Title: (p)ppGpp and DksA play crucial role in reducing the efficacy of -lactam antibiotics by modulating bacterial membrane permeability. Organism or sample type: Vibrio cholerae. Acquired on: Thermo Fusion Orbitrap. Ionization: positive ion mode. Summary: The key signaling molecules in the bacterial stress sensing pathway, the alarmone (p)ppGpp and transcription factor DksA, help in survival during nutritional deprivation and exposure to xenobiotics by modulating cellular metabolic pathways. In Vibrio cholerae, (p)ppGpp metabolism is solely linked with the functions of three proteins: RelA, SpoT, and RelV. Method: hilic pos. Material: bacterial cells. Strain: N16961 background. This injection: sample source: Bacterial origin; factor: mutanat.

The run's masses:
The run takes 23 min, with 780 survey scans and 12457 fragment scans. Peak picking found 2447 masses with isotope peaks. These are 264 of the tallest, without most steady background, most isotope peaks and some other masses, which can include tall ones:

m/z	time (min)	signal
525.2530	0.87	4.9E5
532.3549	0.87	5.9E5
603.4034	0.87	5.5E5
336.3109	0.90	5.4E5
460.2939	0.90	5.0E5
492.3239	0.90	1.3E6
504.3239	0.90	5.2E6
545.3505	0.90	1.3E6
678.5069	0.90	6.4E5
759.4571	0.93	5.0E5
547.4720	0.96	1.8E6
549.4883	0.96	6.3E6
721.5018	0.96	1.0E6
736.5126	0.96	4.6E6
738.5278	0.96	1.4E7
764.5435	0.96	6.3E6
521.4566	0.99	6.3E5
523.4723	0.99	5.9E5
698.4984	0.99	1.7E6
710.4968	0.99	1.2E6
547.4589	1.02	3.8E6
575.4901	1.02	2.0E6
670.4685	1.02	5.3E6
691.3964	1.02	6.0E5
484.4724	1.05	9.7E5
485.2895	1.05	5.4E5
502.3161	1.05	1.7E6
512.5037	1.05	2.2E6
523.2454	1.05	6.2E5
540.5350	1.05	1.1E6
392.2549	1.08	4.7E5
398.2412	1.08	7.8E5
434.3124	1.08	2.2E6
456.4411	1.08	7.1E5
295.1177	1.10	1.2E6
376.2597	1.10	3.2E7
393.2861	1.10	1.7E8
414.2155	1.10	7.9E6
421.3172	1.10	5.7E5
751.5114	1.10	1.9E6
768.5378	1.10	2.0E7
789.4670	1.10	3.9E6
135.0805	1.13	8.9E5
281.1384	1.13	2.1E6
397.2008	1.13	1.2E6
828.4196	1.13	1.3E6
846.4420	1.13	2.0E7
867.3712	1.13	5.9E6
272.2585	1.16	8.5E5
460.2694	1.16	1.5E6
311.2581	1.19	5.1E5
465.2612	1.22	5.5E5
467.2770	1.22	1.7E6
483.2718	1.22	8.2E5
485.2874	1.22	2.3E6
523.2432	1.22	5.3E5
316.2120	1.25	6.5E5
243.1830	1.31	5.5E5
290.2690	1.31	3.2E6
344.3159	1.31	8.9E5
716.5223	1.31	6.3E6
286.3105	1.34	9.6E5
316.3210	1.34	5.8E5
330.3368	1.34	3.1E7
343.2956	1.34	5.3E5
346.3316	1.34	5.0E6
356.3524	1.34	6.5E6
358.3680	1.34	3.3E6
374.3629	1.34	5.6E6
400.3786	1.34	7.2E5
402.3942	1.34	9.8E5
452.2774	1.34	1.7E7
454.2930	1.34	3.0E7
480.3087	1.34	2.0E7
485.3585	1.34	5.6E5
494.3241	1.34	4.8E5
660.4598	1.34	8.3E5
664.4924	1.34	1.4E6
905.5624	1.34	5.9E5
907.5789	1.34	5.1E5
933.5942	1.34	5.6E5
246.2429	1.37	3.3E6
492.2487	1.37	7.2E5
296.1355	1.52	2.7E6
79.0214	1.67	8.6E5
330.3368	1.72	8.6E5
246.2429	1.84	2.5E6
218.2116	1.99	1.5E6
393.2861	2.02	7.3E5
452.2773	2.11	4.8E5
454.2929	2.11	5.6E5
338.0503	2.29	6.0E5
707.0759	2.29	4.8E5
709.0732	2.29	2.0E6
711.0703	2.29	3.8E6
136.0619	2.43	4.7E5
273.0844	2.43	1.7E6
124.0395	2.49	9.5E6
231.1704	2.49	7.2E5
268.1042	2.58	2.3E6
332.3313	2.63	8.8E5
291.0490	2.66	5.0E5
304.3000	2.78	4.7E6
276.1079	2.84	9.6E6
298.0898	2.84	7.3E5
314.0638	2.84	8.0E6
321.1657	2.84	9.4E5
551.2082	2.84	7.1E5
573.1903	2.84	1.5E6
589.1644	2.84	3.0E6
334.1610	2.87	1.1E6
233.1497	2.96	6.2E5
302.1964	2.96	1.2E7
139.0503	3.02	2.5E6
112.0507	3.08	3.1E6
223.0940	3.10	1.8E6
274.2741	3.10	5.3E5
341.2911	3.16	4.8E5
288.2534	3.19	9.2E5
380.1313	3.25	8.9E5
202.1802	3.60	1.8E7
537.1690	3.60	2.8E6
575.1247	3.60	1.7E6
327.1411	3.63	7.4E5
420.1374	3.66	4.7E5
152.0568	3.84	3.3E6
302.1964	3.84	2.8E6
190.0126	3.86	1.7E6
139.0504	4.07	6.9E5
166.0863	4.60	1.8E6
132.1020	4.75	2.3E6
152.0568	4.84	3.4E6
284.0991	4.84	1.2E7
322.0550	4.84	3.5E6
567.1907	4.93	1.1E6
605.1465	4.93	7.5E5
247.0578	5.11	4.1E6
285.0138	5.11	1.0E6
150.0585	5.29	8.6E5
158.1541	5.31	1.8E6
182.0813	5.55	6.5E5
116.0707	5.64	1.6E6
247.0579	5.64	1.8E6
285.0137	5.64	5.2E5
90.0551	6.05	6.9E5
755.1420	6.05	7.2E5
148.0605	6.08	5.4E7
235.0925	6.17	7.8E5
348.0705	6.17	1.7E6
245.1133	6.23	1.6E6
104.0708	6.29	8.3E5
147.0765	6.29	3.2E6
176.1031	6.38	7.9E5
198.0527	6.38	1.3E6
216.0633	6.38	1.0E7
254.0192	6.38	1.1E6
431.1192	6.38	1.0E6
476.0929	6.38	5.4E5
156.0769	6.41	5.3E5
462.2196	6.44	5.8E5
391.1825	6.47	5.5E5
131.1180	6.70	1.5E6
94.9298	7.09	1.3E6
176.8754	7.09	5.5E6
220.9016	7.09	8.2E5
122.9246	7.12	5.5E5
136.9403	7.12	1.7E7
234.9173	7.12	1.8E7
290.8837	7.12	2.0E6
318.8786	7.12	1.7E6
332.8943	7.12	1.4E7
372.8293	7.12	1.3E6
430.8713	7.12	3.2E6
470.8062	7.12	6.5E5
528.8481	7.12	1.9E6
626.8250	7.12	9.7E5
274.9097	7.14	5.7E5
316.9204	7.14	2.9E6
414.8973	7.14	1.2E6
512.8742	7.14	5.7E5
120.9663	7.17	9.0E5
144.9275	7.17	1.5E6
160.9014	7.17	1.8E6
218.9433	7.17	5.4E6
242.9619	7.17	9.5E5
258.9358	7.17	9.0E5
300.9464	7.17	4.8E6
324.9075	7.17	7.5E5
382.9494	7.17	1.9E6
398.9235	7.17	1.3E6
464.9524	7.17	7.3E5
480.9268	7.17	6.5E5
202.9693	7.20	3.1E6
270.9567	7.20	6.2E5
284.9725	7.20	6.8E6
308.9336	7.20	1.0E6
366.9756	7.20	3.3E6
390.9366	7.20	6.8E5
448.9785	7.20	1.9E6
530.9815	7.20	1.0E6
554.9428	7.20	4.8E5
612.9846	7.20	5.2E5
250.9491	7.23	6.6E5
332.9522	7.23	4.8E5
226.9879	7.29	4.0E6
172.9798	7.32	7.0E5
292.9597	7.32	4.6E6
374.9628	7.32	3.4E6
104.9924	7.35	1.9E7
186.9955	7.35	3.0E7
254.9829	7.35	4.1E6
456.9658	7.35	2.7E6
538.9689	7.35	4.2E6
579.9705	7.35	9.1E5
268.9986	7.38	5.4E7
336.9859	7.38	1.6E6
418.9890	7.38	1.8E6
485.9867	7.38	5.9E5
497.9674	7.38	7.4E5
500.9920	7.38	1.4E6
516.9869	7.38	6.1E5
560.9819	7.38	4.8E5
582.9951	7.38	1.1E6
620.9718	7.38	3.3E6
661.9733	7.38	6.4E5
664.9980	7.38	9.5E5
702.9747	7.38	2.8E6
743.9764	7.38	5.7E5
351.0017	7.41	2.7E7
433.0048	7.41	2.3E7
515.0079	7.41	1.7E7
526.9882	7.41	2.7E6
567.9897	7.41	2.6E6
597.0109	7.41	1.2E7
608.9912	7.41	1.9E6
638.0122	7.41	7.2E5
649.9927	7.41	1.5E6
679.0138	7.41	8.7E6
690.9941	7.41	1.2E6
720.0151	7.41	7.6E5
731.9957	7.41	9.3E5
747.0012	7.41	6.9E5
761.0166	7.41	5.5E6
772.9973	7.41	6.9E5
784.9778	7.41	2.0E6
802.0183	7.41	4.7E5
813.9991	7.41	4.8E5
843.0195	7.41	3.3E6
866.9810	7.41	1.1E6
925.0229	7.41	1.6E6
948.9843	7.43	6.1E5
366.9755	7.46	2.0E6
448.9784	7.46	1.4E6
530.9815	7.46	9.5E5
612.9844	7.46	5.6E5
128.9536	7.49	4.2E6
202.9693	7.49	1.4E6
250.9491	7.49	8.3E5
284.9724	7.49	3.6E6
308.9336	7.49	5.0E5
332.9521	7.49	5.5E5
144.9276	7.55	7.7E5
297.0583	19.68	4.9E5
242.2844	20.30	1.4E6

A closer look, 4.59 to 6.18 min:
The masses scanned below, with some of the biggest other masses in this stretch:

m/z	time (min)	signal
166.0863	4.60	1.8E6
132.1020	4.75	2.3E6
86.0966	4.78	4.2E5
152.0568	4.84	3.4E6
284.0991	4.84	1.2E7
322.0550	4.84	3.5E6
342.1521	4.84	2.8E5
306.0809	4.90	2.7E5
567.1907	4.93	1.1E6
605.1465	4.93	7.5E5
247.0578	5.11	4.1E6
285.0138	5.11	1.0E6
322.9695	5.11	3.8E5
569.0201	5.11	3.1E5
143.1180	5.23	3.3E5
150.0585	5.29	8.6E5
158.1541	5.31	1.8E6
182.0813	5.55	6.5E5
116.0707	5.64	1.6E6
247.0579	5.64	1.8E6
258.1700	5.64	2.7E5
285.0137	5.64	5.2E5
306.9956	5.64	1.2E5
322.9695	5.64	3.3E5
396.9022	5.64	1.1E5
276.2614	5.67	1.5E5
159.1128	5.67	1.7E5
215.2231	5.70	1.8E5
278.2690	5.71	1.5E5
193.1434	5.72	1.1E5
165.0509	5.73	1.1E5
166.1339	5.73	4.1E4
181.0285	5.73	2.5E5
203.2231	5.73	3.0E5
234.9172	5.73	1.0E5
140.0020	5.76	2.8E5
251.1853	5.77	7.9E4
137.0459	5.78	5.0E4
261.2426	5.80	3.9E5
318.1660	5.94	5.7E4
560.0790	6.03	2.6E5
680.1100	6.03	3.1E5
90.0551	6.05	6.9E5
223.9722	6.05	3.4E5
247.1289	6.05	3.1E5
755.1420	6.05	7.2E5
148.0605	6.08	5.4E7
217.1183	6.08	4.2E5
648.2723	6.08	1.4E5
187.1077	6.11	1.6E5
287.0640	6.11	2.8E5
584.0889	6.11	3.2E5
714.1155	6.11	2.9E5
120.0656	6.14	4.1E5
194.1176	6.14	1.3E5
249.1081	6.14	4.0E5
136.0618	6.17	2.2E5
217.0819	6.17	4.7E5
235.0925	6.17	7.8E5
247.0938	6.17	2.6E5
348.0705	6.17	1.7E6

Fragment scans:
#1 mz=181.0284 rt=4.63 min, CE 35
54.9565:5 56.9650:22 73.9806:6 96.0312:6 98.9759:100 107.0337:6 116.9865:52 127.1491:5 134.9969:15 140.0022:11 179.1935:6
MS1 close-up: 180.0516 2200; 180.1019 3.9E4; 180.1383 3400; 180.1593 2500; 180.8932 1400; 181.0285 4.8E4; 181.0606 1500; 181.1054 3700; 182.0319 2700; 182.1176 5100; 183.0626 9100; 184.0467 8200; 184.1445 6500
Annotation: Reads as inorganic or metal-containing ion. Confidence 0.80.

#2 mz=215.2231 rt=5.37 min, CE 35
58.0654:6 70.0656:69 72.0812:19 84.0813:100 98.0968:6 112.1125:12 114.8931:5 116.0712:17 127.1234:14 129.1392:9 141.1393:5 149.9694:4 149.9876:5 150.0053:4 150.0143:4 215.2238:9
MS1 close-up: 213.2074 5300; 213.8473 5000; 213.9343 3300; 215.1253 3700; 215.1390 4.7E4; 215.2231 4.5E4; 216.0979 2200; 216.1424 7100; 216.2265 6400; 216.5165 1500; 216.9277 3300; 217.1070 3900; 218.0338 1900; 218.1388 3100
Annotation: C11H27N4+; most likely C11H26N4 as [M+H]+. No structure assigned. Confidence 0.91.
Fragment ions: 58.0654 C3H8N+ | 70.0656 C4H8N+ | 72.0812 C4H10N+ | 84.0813 C5H10N+ | 98.0968 C6H12N+ | 112.1125 C7H14N+ | 127.1234 C7H15N2+ | 129.1392 C7H17N2+ | 141.1393 C8H17N2+ | 215.2238 C11H27N4+ (precursor)

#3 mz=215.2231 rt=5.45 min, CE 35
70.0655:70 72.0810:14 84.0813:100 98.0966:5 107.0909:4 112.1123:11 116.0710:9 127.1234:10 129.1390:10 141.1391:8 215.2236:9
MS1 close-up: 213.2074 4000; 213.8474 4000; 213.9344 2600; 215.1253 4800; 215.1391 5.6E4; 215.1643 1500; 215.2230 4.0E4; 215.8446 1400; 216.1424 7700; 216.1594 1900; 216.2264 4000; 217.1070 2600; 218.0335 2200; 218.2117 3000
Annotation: C11H27N4+; most likely C11H26N4 as [M+H]+. No structure assigned. Confidence 0.96.
Chance of each structure for C11H26N4 [M+H]+: 1,4,8,12-tetrazacyclopentadecane, C1CNCCCNCCNCCCNC1, p=17% | 1,4,7,11-tetrazacyclopentadecane, C1CCNCCNCCNCCCNC1, p=13% | C=NCCCNCCCCNCCCN, p=13% | CN1CCCNCCNCCCNCC1, p=3% | something else, p=54%
Fragment ions: 70.0655 C4H8N+ | 72.0810 C4H10N+ | 84.0813 C5H10N+ | 98.0966 C6H12N+ | 112.1123 C7H14N+ | 127.1234 C7H15N2+ | 129.1390 C7H17N2+ | 141.1391 C8H17N2+ | 215.2236 C11H27N4+ (precursor)

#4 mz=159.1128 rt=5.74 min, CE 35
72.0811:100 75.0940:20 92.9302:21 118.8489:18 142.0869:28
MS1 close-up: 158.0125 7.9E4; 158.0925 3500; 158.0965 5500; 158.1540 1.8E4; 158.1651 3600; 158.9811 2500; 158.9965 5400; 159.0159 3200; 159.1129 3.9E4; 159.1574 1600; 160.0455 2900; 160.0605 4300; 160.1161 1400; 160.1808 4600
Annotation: C7H15N2O2+; most likely C7H14N2O2 as [M+H]+. No structure assigned. Confidence 0.72.
Fragment ions: 72.0811 C4H10N+ | 142.0869 C7H12NO2+

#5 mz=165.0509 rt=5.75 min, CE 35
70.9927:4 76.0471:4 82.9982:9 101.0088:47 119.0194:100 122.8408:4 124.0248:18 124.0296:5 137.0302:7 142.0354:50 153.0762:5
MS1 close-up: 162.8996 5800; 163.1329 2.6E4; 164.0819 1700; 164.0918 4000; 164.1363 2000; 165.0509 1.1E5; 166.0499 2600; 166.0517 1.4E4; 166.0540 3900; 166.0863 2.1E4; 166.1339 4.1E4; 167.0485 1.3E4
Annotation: Likely magnesium adduct ion: MgC6H9N2O2+. Confidence 0.65.

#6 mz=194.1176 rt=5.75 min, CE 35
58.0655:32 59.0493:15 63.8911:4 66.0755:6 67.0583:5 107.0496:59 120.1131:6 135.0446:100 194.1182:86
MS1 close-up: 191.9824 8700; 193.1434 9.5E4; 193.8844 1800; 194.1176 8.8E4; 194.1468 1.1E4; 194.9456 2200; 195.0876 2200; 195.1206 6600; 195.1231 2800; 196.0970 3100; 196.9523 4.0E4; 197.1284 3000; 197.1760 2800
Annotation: C11H16NO2+; most likely C11H16NO2 as [M]+. No structure assigned. Confidence 0.85.
Chance of each structure for C11H16NO2 [M]+: (4-carboxyphenyl)methyl-trimethylazanium, C[N+](C)(C)Cc1ccc(C(=O)O)cc1, p=55% | (3-carboxyphenyl)methyl-trimethylazanium, C[N+](C)(C)Cc1cccc(C(=O)O)c1, p=6% | something else, p=39%
Fragment ions: 58.0655 C3H8N+ | 59.0493 C3H7O+ | 107.0496 C7H7O+ | 135.0446 C8H7O2+ | 194.1182 C11H16NO2+ (precursor)

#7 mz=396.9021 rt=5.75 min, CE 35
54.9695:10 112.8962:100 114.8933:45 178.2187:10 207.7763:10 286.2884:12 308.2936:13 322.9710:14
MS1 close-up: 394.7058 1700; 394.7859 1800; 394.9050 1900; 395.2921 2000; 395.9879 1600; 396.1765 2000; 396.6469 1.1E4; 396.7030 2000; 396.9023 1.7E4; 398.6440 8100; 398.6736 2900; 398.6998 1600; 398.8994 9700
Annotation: Reads as inorganic or metal-containing ion. A better scan would help confirm this. Confidence 0.78.

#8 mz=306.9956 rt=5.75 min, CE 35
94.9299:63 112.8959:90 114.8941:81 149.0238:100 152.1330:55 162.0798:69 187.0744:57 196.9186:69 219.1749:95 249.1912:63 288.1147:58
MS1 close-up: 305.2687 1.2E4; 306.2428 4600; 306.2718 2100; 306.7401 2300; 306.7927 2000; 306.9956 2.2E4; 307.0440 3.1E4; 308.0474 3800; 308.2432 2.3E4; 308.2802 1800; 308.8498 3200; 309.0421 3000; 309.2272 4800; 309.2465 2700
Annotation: Reads as inorganic or metal-containing ion. A better scan would help confirm this. Confidence 0.78. The spectrum may be mixed.

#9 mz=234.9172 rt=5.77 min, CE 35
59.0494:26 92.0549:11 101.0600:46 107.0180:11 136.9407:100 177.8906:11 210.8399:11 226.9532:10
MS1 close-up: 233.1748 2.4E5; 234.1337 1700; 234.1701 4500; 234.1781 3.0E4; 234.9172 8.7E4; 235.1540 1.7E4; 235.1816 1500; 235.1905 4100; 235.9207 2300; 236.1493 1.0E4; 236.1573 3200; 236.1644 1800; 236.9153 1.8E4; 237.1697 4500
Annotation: Mass differences fit H3PO4 to 136.9407.

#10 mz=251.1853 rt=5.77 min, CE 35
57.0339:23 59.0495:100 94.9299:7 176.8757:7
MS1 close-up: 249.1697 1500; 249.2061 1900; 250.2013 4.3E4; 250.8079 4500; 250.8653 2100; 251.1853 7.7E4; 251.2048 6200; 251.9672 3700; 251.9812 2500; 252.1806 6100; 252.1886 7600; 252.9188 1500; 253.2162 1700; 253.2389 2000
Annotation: [M+H]+ of C12H26O5; best candidate, uncertain: Tetrapropylene glycol, CC(O)COC(C)COC(C)COC(C)CO. Confidence 0.53. Class: Organooxygen compounds.
Chance of each structure for C12H26O5 [M+H]+: Tetrapropylene glycol, CC(O)COC(C)COC(C)COC(C)CO, p=53% | CC(O)COC(C)COCC(C)OCC(C)O, p=6% | 1-[2-[2-(2-hydroxypropoxy)propoxy]propoxy]propan-2-ol, CC(O)COCC(C)OCC(C)OCC(C)O, p=5% | CC(O)COCC(C)OC(C)COCC(C)O, p=5% | 3-[3-[3-(3-hydroxypropoxy)propoxy]propoxy]propan-1-ol, OCCCOCCCOCCCOCCCO, p=5% | something else, p=26%
Fragment ions: 57.0339 C3H5O+ | 59.0495 C3H7O+

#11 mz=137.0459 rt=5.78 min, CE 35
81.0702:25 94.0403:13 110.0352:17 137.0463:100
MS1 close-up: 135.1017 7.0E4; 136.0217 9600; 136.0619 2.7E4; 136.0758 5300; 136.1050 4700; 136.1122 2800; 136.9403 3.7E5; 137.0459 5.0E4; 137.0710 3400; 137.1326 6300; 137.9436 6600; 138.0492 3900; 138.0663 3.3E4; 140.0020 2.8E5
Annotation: C5H5N4O+; most likely C5H4N4O as [M+H]+. No structure assigned. Confidence 0.83. The spectrum may be mixed.
Chance of each structure for C5H4N4O [M+H]+: Allopurinol, Oc1ncnc2n[nH]cc12, p=37% | 3a,6-dihydropyrazolo[4,3-d]pyrimidin-7-one, O=C1NC=NC2C=NN=C12, p=12% | Hypoxanthine, Oc1ncnc2nc[nH]c12, p=5% | something else, p=46%
Fragment ions: 94.0403 C4H4N3+ | 110.0352 C4H4N3O+ | 137.0463 C5H5N4O+ (precursor)

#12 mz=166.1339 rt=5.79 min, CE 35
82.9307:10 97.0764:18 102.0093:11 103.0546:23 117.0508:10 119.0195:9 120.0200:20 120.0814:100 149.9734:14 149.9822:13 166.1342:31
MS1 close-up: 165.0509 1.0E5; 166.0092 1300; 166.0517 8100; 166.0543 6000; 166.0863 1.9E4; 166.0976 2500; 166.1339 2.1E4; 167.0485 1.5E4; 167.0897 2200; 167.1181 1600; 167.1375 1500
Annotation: The ion is C9H16N3+. Confidence 0.91.
Fragment ions: 97.0764 C5H9N2+ | 120.0814 C8H10N+ | 166.1342 C9H16N3+ (precursor)

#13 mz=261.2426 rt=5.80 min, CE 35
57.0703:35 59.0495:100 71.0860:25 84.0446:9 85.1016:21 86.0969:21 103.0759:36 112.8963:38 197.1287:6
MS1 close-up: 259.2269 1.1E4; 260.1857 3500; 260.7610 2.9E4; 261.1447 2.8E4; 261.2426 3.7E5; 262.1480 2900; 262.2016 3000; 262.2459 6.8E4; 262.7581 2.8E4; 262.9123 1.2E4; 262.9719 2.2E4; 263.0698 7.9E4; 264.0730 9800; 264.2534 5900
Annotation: Unknown.

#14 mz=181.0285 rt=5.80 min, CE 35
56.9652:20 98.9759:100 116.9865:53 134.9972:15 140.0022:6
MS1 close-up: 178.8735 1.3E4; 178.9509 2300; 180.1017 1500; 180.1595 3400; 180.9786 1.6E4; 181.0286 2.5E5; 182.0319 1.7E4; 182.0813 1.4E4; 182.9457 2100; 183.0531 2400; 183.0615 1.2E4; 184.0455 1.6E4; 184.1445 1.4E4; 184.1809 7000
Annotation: Reads as inorganic or metal-containing ion. Confidence 0.80.

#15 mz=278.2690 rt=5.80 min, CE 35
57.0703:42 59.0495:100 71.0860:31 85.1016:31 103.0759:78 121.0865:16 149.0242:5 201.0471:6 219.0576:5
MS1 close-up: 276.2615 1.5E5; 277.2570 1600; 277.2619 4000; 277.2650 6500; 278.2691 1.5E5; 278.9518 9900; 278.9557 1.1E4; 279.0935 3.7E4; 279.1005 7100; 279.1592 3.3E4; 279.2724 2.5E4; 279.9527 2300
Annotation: Tentatively 1-[2-(2-methoxyethoxy)ethoxy]decane, CCCCCCCCCCOCCOCCOC or a related isomer (C15H32O3, [M+NH4]+). Confidence 0.52.
Fragment ions: 57.0703 C4H9+ | 59.0495 C3H7O+ | 71.0860 C5H11+ | 85.1016 C6H13+ | 103.0759 C5H11O2+ | 121.0865 C5H13O3+

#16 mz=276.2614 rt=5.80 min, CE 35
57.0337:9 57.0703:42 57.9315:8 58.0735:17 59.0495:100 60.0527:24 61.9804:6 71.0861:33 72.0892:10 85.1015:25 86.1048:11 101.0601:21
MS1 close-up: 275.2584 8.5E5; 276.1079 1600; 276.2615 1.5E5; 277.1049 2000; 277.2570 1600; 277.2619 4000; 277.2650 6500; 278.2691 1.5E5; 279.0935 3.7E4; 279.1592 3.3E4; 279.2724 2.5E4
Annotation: C16H35O3+; most likely C16H34O3 as [M+H]+. No structure assigned. What was isolated is the M+1 isotope of that ion. Confidence 0.92.

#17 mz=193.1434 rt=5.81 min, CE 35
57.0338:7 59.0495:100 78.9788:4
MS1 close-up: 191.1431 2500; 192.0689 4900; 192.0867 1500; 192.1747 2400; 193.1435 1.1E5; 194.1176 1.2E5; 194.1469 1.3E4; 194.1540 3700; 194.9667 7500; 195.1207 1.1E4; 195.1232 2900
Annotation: C9H21O4+; most likely C9H20O4 as [M+H]+. No structure assigned. Confidence 0.72.
Fragment ions: 57.0338 C3H5O+ | 59.0495 C3H7O+

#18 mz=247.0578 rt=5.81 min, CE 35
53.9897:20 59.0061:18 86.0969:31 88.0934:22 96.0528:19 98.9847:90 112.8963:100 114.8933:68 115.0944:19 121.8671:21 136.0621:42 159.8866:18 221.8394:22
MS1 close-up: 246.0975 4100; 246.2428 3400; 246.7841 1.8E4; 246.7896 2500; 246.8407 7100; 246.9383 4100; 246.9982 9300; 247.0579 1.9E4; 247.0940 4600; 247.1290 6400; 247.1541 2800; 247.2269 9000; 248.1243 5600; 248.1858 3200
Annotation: Unassigned. The spectrum may be mixed.

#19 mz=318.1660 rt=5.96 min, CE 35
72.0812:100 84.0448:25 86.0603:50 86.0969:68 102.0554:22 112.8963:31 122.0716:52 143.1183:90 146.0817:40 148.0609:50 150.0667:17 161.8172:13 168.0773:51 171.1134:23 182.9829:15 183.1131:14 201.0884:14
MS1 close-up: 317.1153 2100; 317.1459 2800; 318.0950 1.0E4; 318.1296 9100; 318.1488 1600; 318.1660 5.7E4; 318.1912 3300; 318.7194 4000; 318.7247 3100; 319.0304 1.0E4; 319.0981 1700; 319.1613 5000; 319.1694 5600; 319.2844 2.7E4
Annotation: C13H24N3O6+; most likely C13H23N3O6 as [M+H]+. No structure assigned. A better scan would help confirm this. Confidence 0.93.
Chance of each structure for C13H23N3O6 [M+H]+: Ala-Val-Glu, CC(N)C(=O)NC(C(=O)NC(CCC(=O)O)C(=O)O)C(C)C, p=43% | something else, p=57%
Fragment ions: 72.0812 C4H10N+ | 84.0448 C4H6NO+ | 86.0603 C4H8NO+ | 86.0969 C5H12N+ | 102.0554 C4H8NO2+ | 122.0716 C6H8N3+ | 143.1183 C7H15N2O+ | 146.0817 C6H12NO3+ | 148.0609 C5H10NO4+ | 168.0773 C7H10N3O2+ | 171.1134 C8H15N2O2+ | 183.1131 C9H15N2O2+ | 201.0884 C8H13N2O4+

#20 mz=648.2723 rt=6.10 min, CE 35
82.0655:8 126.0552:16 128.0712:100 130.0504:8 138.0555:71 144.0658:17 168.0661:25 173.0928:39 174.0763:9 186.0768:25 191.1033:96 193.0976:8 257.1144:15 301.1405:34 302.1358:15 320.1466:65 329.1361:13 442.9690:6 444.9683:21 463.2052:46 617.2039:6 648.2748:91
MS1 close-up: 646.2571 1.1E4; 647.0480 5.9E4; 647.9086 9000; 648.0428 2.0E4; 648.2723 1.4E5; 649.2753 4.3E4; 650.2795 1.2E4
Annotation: C26H42N5O14+; most likely C26H41N5O14 as [M+H]+. No structure assigned. Confidence 0.79.
Chance of each structure: CC(=O)NC1C2OCC(O2)C(O)C1OC(C)C(=O)NC(C)C(=O)NC(CCC(=O)NC(CCCC(N)C(=O)O)C(=O)O)C(=O)O as [M+H]+, p=21% | CC(=O)NC1C(O)OC(CO)C(O)C1OC(C)C(=O)NC(C)C(=O)NC(CCC(=O)NC(CCCC(N)C(=O)O)C(=O)O)C(=O)O as [M+H-H2O]+, p=13% | something else, p=66%
Fragment ions: 82.0655 C5H8N+ | 126.0552 C6H8NO2+ | 128.0712 C6H10NO2+ | 130.0504 C5H8NO3+ | 138.0555 C7H8NO2+ | 144.0658 C6H10NO3+ | 168.0661 C8H10NO3+ | 173.0928 C7H13N2O3+ | 174.0763 C7H12NO4+ | 186.0768 C8H12NO4+ | 191.1033 C7H15N2O4+ | 193.0976 C10H13N2O2+ | 257.1144 C11H17N2O5+ | 301.1405 C13H21N2O6+ | 302.1358 C12H20N3O6+ | 320.1466 C12H22N3O7+ | 329.1361 C14H21N2O7+ | 648.2748 C26H42N5O14+ (precursor)

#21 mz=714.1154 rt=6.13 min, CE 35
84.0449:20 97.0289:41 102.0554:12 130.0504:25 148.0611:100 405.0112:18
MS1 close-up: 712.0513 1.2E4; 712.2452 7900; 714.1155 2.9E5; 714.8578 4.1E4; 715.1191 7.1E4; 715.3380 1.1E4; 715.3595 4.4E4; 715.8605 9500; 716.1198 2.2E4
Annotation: Precursor ion composition C28H28NO21+; no structure assigned.
Fragment ions: 84.0449 C4H6NO+ | 97.0289 C5H5O2+ | 102.0554 C4H8NO2+ | 130.0504 C5H8NO3+ | 148.0611 C5H10NO4+ | 405.0112 C17H9O12+

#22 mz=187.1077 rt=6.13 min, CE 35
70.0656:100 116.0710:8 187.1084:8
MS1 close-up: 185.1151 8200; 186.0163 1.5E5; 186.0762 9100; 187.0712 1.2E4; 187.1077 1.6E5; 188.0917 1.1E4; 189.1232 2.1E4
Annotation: C8H15N2O3+; most likely C8H14N2O3 as [M+H]+. No structure assigned. Confidence 0.97.
Chance of each structure for C8H14N2O3 [M+H]+: Alanyl-proline, CC(N)C(=O)N1CCCC1C(=O)O, p=48% | H-pro-ala-oh, CC(NC(=O)C1CCCN1)C(=O)O, p=5% | something else, p=47%
Fragment ions: 70.0656 C4H8N+ | 116.0710 C5H10NO2+ | 187.1084 C8H15N2O3+ (precursor)

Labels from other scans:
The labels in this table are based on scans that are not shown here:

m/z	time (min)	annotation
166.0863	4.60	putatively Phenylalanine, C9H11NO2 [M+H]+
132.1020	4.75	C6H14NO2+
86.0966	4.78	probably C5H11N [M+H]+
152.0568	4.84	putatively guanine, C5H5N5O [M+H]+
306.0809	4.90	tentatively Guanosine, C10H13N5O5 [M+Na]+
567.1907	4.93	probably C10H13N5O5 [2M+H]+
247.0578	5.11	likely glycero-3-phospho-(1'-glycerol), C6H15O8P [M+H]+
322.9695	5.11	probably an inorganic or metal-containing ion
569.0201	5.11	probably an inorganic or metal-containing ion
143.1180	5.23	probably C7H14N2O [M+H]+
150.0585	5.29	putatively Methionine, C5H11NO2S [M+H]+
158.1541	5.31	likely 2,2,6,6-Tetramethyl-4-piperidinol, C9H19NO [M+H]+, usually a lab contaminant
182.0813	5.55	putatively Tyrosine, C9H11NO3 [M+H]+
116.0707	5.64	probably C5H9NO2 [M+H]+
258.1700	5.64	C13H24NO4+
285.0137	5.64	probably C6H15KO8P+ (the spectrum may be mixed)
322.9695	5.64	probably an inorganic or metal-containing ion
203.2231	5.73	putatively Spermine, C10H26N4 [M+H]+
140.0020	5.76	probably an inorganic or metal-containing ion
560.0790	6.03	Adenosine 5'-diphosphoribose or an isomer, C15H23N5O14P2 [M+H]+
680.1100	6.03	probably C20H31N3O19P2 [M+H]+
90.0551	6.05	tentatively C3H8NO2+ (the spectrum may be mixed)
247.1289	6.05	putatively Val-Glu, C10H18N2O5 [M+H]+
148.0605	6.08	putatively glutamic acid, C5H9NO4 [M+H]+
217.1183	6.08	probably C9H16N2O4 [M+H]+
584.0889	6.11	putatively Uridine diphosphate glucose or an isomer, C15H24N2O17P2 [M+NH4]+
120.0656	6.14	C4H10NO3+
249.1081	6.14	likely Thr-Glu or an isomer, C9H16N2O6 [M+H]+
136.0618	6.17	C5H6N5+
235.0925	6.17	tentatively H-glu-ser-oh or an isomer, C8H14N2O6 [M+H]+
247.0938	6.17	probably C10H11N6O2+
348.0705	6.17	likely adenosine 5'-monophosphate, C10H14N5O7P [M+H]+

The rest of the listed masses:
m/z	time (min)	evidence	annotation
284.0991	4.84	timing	probably [M+H]+ of the molecule that gives 306.0809 (tentatively Guanosine)
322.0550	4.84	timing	probably [M+K]+ of the molecule that gives 306.0809 (tentatively Guanosine)
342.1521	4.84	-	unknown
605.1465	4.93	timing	probably [2M+K]+ of the molecule that gives 306.0809 (tentatively Guanosine)
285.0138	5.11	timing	probably [M+K]+ of the molecule that gives 247.0578 (likely glycero-3-phospho-(1'-glycerol))
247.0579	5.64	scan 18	unknown
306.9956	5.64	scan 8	probably an inorganic or metal-containing ion
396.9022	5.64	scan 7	probably an inorganic or metal-containing ion
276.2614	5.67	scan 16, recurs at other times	perhaps an isotope peak of C16H35O3+ (perhaps background, or a peak's tail)
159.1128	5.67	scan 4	probably C7H14N2O2 [M+H]+
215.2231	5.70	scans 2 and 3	probably C11H26N4 [M+H]+
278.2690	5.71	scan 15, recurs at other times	tentatively 1-[2-(2-methoxyethoxy)ethoxy]decane or an isomer, C15H32O3 [M+NH4]+, usually a lab contaminant (perhaps background, or a peak's tail)
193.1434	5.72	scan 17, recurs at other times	probably C9H20O4 [M+H]+ (perhaps background, or a peak's tail)
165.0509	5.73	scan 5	probably a magnesium adduct ion
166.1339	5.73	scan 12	C9H16N3+
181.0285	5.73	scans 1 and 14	probably an inorganic or metal-containing ion
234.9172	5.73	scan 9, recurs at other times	unknown (perhaps background, or a peak's tail)
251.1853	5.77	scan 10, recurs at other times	tentatively Tetrapropylene glycol, C12H26O5 [M+H]+, usually a lab contaminant (perhaps background, or a peak's tail)
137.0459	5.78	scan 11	probably C5H4N4O [M+H]+ (the spectrum may be mixed)
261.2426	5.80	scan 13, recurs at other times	unknown (perhaps background, or a peak's tail)
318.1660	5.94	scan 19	probably C13H23N3O6 [M+H]+
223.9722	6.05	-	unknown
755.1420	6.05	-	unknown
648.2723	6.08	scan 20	probably C26H41N5O14 [M+H]+
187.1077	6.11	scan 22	probably C8H14N2O3 [M+H]+
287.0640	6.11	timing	probably [M+K]+ of the molecule that gives 249.1081 (likely Thr-Glu or an isomer)
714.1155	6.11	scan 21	C28H28NO21+
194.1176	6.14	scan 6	probably C11H16NO2 [M]+
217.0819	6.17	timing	probably [M+H-H2O]+ of the molecule that gives 235.0925 (tentatively H-glu-ser-oh or an isomer)

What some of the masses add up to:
- At 4.90 min, 4 masses probably come from one molecule, tentatively Guanosine (C10H13N5O5): 306.0809 [M+Na]+, 284.0991 [M+H]+, 322.0550 [M+K]+ and 605.1465 [2M+K]+.
- At 5.11 min, 2 masses probably come from one molecule, likely glycero-3-phospho-(1'-glycerol) (C6H15O8P): 247.0578 [M+H]+ and 285.0138 [M+K]+.
- At 6.14 min, 2 masses probably come from one molecule, likely Thr-Glu or an isomer (C9H16N2O6): 249.1081 [M+H]+ and 287.0640 [M+K]+.
- At 6.17 min, 2 masses probably come from one molecule, tentatively H-glu-ser-oh or an isomer (C8H14N2O6): 235.0925 [M+H]+ and 217.0819 [M+H-H2O]+.